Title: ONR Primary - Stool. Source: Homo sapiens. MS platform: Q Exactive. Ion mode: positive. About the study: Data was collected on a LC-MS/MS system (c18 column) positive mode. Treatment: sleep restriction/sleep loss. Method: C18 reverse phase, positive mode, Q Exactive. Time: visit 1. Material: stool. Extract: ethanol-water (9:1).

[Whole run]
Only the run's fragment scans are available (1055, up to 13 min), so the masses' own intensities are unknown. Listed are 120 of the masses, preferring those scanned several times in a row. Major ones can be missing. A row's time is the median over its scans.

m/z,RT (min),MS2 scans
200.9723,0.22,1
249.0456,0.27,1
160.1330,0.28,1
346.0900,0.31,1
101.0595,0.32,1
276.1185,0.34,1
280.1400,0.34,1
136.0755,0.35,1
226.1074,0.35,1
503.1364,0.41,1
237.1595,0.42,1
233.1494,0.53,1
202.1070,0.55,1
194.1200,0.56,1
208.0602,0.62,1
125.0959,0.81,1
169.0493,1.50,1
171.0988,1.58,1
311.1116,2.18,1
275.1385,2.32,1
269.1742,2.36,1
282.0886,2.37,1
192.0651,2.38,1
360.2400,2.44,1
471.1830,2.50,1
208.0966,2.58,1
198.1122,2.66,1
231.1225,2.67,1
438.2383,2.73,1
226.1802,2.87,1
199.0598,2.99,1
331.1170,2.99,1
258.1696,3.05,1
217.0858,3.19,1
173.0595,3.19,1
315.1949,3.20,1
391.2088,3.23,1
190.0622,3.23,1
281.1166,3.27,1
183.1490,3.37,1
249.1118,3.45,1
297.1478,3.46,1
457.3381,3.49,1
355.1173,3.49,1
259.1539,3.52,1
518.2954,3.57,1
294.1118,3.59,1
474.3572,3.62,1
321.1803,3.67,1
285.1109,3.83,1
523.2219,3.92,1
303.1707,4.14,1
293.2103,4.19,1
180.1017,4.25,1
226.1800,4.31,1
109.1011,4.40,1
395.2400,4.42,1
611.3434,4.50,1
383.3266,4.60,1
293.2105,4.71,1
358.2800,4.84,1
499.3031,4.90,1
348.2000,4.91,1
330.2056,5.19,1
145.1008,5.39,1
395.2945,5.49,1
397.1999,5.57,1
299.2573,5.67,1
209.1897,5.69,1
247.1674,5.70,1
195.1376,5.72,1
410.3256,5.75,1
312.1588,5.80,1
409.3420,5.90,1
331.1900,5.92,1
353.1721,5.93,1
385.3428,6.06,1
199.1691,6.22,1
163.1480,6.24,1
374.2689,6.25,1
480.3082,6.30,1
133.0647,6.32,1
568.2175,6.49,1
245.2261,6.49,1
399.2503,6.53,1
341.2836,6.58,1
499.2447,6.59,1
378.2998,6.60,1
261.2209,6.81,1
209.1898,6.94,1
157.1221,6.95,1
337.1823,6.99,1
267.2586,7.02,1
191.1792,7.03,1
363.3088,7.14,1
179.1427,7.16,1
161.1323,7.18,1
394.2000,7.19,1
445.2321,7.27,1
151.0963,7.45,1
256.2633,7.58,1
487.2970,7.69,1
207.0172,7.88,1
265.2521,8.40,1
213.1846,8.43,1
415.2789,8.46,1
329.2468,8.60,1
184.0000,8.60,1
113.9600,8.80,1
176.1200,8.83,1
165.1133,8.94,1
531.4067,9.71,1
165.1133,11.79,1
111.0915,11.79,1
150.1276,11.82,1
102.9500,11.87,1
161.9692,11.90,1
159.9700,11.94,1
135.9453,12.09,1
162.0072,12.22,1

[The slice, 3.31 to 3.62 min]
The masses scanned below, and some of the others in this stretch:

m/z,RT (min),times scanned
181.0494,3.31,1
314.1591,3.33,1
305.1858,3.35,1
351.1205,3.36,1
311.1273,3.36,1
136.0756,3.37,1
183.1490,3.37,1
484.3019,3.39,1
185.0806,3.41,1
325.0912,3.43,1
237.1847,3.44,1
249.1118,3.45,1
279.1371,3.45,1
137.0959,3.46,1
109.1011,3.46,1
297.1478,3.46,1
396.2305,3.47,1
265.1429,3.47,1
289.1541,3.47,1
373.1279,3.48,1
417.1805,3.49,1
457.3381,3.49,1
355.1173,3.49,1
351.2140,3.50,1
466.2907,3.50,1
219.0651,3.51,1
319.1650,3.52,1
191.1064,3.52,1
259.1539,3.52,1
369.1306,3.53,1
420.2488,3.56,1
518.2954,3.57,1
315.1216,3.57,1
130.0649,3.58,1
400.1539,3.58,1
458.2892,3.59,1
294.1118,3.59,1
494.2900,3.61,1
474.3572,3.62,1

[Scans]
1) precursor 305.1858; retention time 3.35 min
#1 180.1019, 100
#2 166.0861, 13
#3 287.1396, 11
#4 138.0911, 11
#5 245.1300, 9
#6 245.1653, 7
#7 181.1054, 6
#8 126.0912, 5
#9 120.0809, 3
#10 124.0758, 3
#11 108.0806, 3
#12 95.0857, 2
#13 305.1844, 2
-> Composition C17H25N2O3+; not identified further.
Annotated peaks: 126.0912 C7H12NO+ | 138.0911 C8H12NO+ | 166.0861 C9H12NO2+ | 180.1019 C10H14NO2+ | 245.1653 C15H21N2O+ (loss of C2H4O2) | 305.1844 C17H25N2O3+ precursor

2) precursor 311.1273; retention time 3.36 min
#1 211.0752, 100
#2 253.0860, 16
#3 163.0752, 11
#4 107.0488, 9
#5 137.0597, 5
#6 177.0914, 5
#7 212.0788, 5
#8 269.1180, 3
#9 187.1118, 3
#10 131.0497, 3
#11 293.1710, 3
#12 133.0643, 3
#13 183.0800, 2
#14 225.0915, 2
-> Composition C19H19O4+; not identified further.
Annotated peaks: 107.0488 C7H7O+ | 137.0597 C8H9O2+ | 163.0752 C10H11O2+ | 177.0914 C11H13O2+ | 211.0752 C14H11O2+ | 253.0860 C16H13O3+ (loss of C3H6O)

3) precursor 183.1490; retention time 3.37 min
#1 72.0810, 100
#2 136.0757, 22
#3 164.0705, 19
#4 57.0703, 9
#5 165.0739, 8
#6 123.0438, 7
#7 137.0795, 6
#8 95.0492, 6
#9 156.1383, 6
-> Composition C10H19N2O+; not identified further.
Annotated peaks: 57.0703 C4H9+ | 72.0810 C4H10N+ | 95.0492 C6H7O+ (loss of C4H12N2) | 156.1383 C9H18NO+ (loss of HCN)

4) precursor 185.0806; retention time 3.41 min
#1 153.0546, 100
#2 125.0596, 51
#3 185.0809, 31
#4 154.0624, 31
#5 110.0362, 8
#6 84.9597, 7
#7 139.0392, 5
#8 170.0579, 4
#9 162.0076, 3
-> [M+H]+, C9H12O4, COc1cc(O)cc(OC)c1OC, 3,4,5-Trimethoxyphenol [level 2].
Annotated peaks: 125.0596 C7H9O2+ (loss of C2H4O2) | 139.0392 C7H7O3+ (loss of C2H6O) | 153.0546 C8H9O3+ (loss of CH4O) | 154.0624 C8H10O3+• | 185.0809 C9H13O4+ precursor

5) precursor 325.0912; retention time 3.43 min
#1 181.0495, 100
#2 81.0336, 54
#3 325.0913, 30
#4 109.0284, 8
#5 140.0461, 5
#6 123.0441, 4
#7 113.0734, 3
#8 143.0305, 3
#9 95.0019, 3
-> Composition C15H17O8+; not identified further.
Ranked candidates for C15H20O10 [M+H-2H2O]+: COc1cc(C(=O)OCC2OC(O)C(O)C(O)C2O)cc(OC)c1O 28% | something else 72%
Annotated peaks: 81.0336 C5H5O+ | 109.0284 C6H5O2+ | 181.0495 C9H9O4+ | 325.0913 C15H17O8+ precursor

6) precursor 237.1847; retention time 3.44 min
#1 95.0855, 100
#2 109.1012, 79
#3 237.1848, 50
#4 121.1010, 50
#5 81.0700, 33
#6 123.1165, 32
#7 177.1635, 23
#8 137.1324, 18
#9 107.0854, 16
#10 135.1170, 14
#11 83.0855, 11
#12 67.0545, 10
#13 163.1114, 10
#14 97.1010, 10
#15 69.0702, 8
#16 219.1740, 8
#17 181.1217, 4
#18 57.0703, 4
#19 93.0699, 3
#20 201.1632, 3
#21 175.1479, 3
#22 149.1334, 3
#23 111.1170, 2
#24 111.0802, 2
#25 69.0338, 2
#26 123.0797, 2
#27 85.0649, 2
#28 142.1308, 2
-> Composition C15H25O2+; not identified further.
Annotated peaks: 67.0545 C5H7+ | 69.0702 C5H9+ | 81.0700 C6H9+ | 83.0855 C6H11+ | 95.0855 C7H11+ | 97.1010 C7H13+ | 107.0854 C8H11+ | 109.1012 C8H13+ | 121.1010 C9H13+ | 123.1165 C9H15+ | 135.1170 C10H15+ | 137.1324 C10H17+ | 163.1114 C11H15O+ (loss of C4H10O) | 177.1635 C13H21+ (loss of C2H4O2) | 219.1740 C15H23O+ (loss of H2O) | 237.1848 C15H25O2+ precursor

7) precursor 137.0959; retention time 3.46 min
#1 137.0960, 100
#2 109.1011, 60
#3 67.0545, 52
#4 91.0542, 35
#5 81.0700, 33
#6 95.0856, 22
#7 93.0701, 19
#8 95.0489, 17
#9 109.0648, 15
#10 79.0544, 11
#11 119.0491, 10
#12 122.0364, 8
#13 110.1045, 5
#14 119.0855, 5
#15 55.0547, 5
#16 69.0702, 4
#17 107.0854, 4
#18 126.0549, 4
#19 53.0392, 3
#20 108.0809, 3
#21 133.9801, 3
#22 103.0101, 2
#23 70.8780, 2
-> Composition C9H13O+; not identified further.
Annotated peaks: 53.0392 C4H5+ (loss of C5H8O) | 55.0547 C4H7+ (loss of C5H6O) | 67.0545 C5H7+ (loss of C4H6O) | 69.0702 C5H9+ (loss of C4H4O) | 79.0544 C6H7+ (loss of C3H6O) | 81.0700 C6H9+ (loss of C3H4O) | 91.0542 C7H7+ (loss of C2H6O) | 93.0701 C7H9+ (loss of C2H4O) | 95.0489 C6H7O+ (loss of C3H6) | 95.0856 C7H11+ (loss of C2H2O) | 107.0854 C8H11+ (loss of CH2O) | 109.0648 C7H9O+ (loss of C2H4) | 109.1011 C8H13+ (loss of CO) | 119.0855 C9H11+ (loss of H2O) | 137.0960 C9H13O+ precursor

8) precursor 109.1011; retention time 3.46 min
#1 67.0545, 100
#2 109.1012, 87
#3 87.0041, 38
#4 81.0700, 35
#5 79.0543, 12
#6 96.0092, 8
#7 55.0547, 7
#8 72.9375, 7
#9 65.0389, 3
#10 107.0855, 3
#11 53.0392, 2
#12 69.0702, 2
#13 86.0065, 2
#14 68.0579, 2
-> Composition C8H13+; not identified further.
Annotated peaks: 55.0547 C4H7+ (loss of C4H6) | 67.0545 C5H7+ (loss of C3H6) | 79.0543 C6H7+ (loss of C2H6) | 81.0700 C6H9+ (loss of C2H4) | 109.1012 C8H13+ precursor

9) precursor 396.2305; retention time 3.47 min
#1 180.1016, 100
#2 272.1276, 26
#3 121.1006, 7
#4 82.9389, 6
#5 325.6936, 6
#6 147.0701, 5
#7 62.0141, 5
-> Ion C20H34N3O3S+, likely [M+H]+ of C20H33N3O3S; structure open.
Annotated peaks: 121.1006 C9H13+ | 180.1016 C10H14NO2+

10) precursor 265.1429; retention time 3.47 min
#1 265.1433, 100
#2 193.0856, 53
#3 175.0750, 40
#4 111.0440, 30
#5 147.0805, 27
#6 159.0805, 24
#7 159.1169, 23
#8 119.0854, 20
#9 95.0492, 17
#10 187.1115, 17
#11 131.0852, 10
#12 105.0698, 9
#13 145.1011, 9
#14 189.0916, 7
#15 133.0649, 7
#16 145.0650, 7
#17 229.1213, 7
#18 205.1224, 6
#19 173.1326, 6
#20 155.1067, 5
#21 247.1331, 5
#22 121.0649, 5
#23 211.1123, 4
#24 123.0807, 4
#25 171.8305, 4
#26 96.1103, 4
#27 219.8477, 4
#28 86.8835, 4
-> Composition C15H21O4+; not identified further.
Annotated peaks: 95.0492 C6H7O+ | 105.0698 C8H9+ | 111.0440 C6H7O2+ | 119.0854 C9H11+ | 121.0649 C8H9O+ | 123.0807 C8H11O+ | 131.0852 C10H11+ | 133.0649 C9H9O+ | 145.0650 C10H9O+ | 145.1011 C11H13+ | 147.0805 C10H11O+ | 155.1067 C9H15O2+ | 159.0805 C11H11O+ | 159.1169 C12H15+ | 173.1326 C13H17+ (loss of C2H4O4) | 175.0750 C11H11O2+ (loss of C4H10O2) | 187.1115 C13H15O+ (loss of C2H6O3) | 189.0916 C12H13O2+ (loss of C3H8O2) | 193.0856 C11H13O3+ (loss of C4H8O) | 205.1224 C13H17O2+ (loss of C2H4O2) | 211.1123 C15H15O+ (loss of 3 H2O) | 247.1331 C15H19O3+ (loss of H2O) | 265.1433 C15H21O4+ precursor

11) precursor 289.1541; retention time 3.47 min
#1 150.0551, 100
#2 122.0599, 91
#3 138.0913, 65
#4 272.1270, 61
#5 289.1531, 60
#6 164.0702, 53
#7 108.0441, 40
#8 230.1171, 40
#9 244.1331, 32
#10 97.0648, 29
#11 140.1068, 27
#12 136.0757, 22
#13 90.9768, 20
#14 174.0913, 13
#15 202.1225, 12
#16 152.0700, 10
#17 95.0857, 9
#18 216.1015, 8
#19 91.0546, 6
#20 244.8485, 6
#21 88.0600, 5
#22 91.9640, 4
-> Composition C16H21N2O3+; not identified further.
Annotated peaks: 91.0546 C7H7+ | 95.0857 C7H11+ | 97.0648 C6H9O+ | 108.0441 C6H6NO+ | 122.0599 C7H8NO+ | 136.0757 C8H10NO+ | 138.0913 C8H12NO+ | 140.1068 C8H14NO+ | 150.0551 C8H8NO2+ | 152.0700 C8H10NO2+ | 164.0702 C9H10NO2+ | 174.0913 C11H12NO+ | 202.1225 C13H16NO+ (loss of C3H5NO2) | 216.1015 C13H14NO2+ (loss of C3H7NO) | 230.1171 C14H16NO2+ (loss of C2H5NO) | 244.1331 C15H18NO2+ (loss of CH3NO) | 289.1531 C16H21N2O3+ precursor

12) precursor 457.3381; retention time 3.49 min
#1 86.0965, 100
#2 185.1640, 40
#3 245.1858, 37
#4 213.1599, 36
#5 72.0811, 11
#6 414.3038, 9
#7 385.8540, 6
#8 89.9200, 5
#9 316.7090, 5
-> Ion C23H45N4O5+, likely [M+H]+ of C23H44N4O5; structure open.
Annotated peaks: 72.0811 C4H10N+ | 86.0965 C5H12N+ | 185.1640 C10H21N2O+ | 213.1599 C11H21N2O2+ | 245.1858 C12H25N2O3+

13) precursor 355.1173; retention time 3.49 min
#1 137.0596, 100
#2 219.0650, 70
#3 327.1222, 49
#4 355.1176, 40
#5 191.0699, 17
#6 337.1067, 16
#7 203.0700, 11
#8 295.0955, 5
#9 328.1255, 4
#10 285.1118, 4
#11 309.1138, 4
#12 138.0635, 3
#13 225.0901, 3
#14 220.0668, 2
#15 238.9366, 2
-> Composition C20H19O6+; not identified further.
Annotated peaks: 137.0596 C8H9O2+ | 191.0699 C11H11O3+ | 203.0700 C12H11O3+ | 219.0650 C12H11O4+ | 285.1118 C17H17O4+ (loss of C3H2O2) | 295.0955 C18H15O4+ (loss of C2H4O2) | 327.1222 C19H19O5+ (loss of CO) | 337.1067 C20H17O5+ (loss of H2O) | 355.1176 C20H19O6+ precursor

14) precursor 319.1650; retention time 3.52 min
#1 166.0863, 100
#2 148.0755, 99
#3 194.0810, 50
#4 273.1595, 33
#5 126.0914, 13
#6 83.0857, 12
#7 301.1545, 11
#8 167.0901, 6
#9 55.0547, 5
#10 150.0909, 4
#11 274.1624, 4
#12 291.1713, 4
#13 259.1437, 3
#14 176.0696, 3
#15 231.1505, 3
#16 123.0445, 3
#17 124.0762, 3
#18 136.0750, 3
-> Ion C17H23N2O4+, likely [M+H]+ of C17H22N2O4; structure open.
Annotated peaks: 55.0547 C4H7+ | 83.0857 C6H11+ | 126.0914 C7H12NO+ | 148.0755 C9H10NO+ | 150.0909 C9H12NO+ | 166.0863 C9H12NO2+ | 194.0810 C10H12NO3+ | 273.1595 C16H21N2O2+ (loss of CH2O2) | 301.1545 C17H21N2O3+ (loss of H2O)

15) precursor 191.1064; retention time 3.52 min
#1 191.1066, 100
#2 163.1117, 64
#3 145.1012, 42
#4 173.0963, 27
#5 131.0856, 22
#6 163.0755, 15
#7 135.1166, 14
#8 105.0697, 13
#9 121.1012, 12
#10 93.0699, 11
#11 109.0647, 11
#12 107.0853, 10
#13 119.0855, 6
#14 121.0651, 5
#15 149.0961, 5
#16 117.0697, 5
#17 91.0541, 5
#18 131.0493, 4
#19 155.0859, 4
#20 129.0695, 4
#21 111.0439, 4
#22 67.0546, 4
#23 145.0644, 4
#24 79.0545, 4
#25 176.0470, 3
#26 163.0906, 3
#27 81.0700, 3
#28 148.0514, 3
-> Composition C12H15O2+; not identified further.
Annotated peaks: 67.0546 C5H7+ | 79.0545 C6H7+ | 81.0700 C6H9+ | 91.0541 C7H7+ | 93.0699 C7H9+ (loss of C5H6O2) | 105.0697 C8H9+ (loss of C4H6O2) | 107.0853 C8H11+ (loss of C4H4O2) | 109.0647 C7H9O+ (loss of C5H6O) | 111.0439 C6H7O2+ (loss of C6H8) | 117.0697 C9H9+ (loss of C3H6O2) | 119.0855 C9H11+ (loss of C3H4O2) | 121.0651 C8H9O+ (loss of C4H6O) | 121.1012 C9H13+ (loss of C3H2O2) | 129.0695 C10H9+ (loss of C2H6O2) | 131.0493 C9H7O+ (loss of C3H8O) | 131.0856 C10H11+ (loss of C2H4O2) | 135.1166 C10H15+ (loss of C2O2) | 145.0644 C10H9O+ (loss of C2H6O) | 145.1012 C11H13+ (loss of CH2O2) | 149.0961 C10H13O+ (loss of C2H2O) | 155.0859 C12H11+ (loss of 2 H2O) | 163.0755 C10H11O2+ (loss of C2H4) | 163.1117 C11H15O+ (loss of CO) | 173.0963 C12H13O+ (loss of H2O) | 191.1066 C12H15O2+ precursor

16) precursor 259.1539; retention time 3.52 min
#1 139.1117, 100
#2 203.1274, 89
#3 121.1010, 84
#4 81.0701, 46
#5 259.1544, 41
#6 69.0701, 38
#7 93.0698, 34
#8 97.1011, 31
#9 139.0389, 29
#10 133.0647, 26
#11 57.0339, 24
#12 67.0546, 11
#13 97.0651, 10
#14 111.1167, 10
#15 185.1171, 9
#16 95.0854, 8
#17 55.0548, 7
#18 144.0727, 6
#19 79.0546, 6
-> Ion formula probably C13H23O5+.
Ranked candidates for C13H22O5 [M+H]+: 10-(oxiran-2-ylmethoxy)-10-oxodecanoic acid, O=C(O)CCCCCCCCC(=O)OCC1CO1 22% | something else 78%
Annotated peaks: 55.0548 C4H7+ | 57.0339 C3H5O+ | 67.0546 C5H7+ | 69.0701 C5H9+ | 79.0546 C6H7+ | 81.0701 C6H9+ | 93.0698 C7H9+ | 95.0854 C7H11+ | 97.0651 C6H9O+ | 97.1011 C7H13+ | 111.1167 C8H15+ | 121.1010 C9H13+ | 133.0647 C9H9O+ | 139.0389 C7H7O3+ | 139.1117 C9H15O+ | 185.1171 C10H17O3+ (loss of C3H6O2) | 203.1274 C10H19O4+ (loss of C3H4O) | 259.1544 C13H23O5+ precursor

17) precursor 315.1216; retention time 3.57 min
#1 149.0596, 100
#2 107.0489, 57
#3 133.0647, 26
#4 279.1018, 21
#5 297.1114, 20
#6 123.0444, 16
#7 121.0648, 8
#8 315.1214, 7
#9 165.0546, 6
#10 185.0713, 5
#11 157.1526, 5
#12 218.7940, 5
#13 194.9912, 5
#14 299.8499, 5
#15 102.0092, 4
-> Ion C18H19O5+, likely [M+H]+ of C18H18O5; structure open. Class: Furanoid lignans.
Ranked candidates for C18H18O5 [M+H]+: 4-Hydroxyenterolactone, O=C1OCC(Cc2cccc(O)c2)C1Cc1ccc(O)c(O)c1 23% | 4'-Hydroxyenterolactone, O=C1OCC(Cc2ccc(O)c(O)c2)C1Cc1cccc(O)c1 20% | 5-Hydroxyenterolactone, O=C1OCC(Cc2cccc(O)c2)C1Cc1cc(O)cc(O)c1 6% | 2'-Hydroxyenterolactone, O=C1OCC(Cc2cccc(O)c2O)C1Cc1cccc(O)c1 5% | something else 46%
Annotated peaks: 107.0489 C7H7O+ | 121.0648 C8H9O+ | 123.0444 C7H7O2+ | 133.0647 C9H9O+ | 149.0596 C9H9O2+ | 165.0546 C9H9O3+ | 279.1018 C18H15O3+ (loss of 2 H2O) | 297.1114 C18H17O4+ (loss of H2O) | 315.1214 C18H19O5+ precursor

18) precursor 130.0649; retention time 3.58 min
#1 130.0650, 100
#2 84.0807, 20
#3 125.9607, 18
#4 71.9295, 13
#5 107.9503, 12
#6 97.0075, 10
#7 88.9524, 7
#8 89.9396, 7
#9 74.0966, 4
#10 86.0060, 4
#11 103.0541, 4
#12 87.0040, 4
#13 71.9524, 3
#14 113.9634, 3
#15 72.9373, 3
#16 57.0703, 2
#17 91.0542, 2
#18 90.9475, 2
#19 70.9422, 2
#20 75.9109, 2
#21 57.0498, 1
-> Composition C9H8N+; not identified further. This scan alone may not settle the call.

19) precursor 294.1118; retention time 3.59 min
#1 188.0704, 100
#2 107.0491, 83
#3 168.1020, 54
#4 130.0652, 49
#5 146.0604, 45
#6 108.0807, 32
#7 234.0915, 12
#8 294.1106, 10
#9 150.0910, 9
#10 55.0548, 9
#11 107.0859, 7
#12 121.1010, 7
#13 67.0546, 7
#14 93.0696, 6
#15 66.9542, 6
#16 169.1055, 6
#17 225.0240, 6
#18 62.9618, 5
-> Composition C18H16NO3+; not identified further.
Annotated peaks: 55.0548 C4H7+ | 67.0546 C5H7+ | 93.0696 C7H9+ | 107.0491 C7H7O+ | 107.0859 C8H11+ | 108.0807 C7H10N+ | 130.0652 C9H8N+ | 146.0604 C9H8NO+ | 188.0704 C11H10NO2+ | 234.0915 C16H12NO+ (loss of C2H4O2) | 294.1106 C18H16NO3+ precursor

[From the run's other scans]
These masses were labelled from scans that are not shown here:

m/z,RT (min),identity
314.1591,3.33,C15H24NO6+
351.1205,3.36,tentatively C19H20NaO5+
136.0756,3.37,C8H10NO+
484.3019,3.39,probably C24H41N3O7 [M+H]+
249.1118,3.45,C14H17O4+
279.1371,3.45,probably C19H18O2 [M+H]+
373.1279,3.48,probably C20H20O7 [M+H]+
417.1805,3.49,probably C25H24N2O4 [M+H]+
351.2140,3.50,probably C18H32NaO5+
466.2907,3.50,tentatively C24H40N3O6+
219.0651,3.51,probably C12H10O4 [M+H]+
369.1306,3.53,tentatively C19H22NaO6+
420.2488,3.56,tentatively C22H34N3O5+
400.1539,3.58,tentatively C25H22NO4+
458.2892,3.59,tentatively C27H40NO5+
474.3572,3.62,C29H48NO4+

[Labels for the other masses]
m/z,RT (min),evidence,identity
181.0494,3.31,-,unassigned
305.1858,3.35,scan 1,C17H25N2O3+
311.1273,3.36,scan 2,C19H19O4+
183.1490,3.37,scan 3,C10H19N2O+
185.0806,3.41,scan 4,"putatively 3,4,5-Trimethoxyphenol, C9H12O4 [M+H]+"
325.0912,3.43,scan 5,C15H17O8+
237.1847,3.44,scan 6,C15H25O2+
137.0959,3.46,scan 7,C9H13O+
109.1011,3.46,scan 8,C8H13+
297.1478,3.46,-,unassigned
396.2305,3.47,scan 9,probably C20H33N3O3S [M+H]+
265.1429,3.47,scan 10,C15H21O4+
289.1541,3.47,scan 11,C16H21N2O3+
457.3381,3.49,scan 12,probably C23H44N4O5 [M+H]+
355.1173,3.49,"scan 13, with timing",probably [M+H-H2O]+ of the molecule that gives 373.1279 (C20H20O7)
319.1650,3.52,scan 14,probably C17H22N2O4 [M+H]+
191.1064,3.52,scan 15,C12H15O2+
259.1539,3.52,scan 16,tentatively C13H23O5+
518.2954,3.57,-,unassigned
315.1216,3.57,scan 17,probably C18H18O5 [M+H]+
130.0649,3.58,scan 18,probably C9H8N+
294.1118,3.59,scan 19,C18H16NO3+
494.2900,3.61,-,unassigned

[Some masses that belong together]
- At 3.48 min, 2 masses probably come from one molecule, C20H20O7: 373.1279 [M+H]+ and 355.1173 [M+H-H2O]+.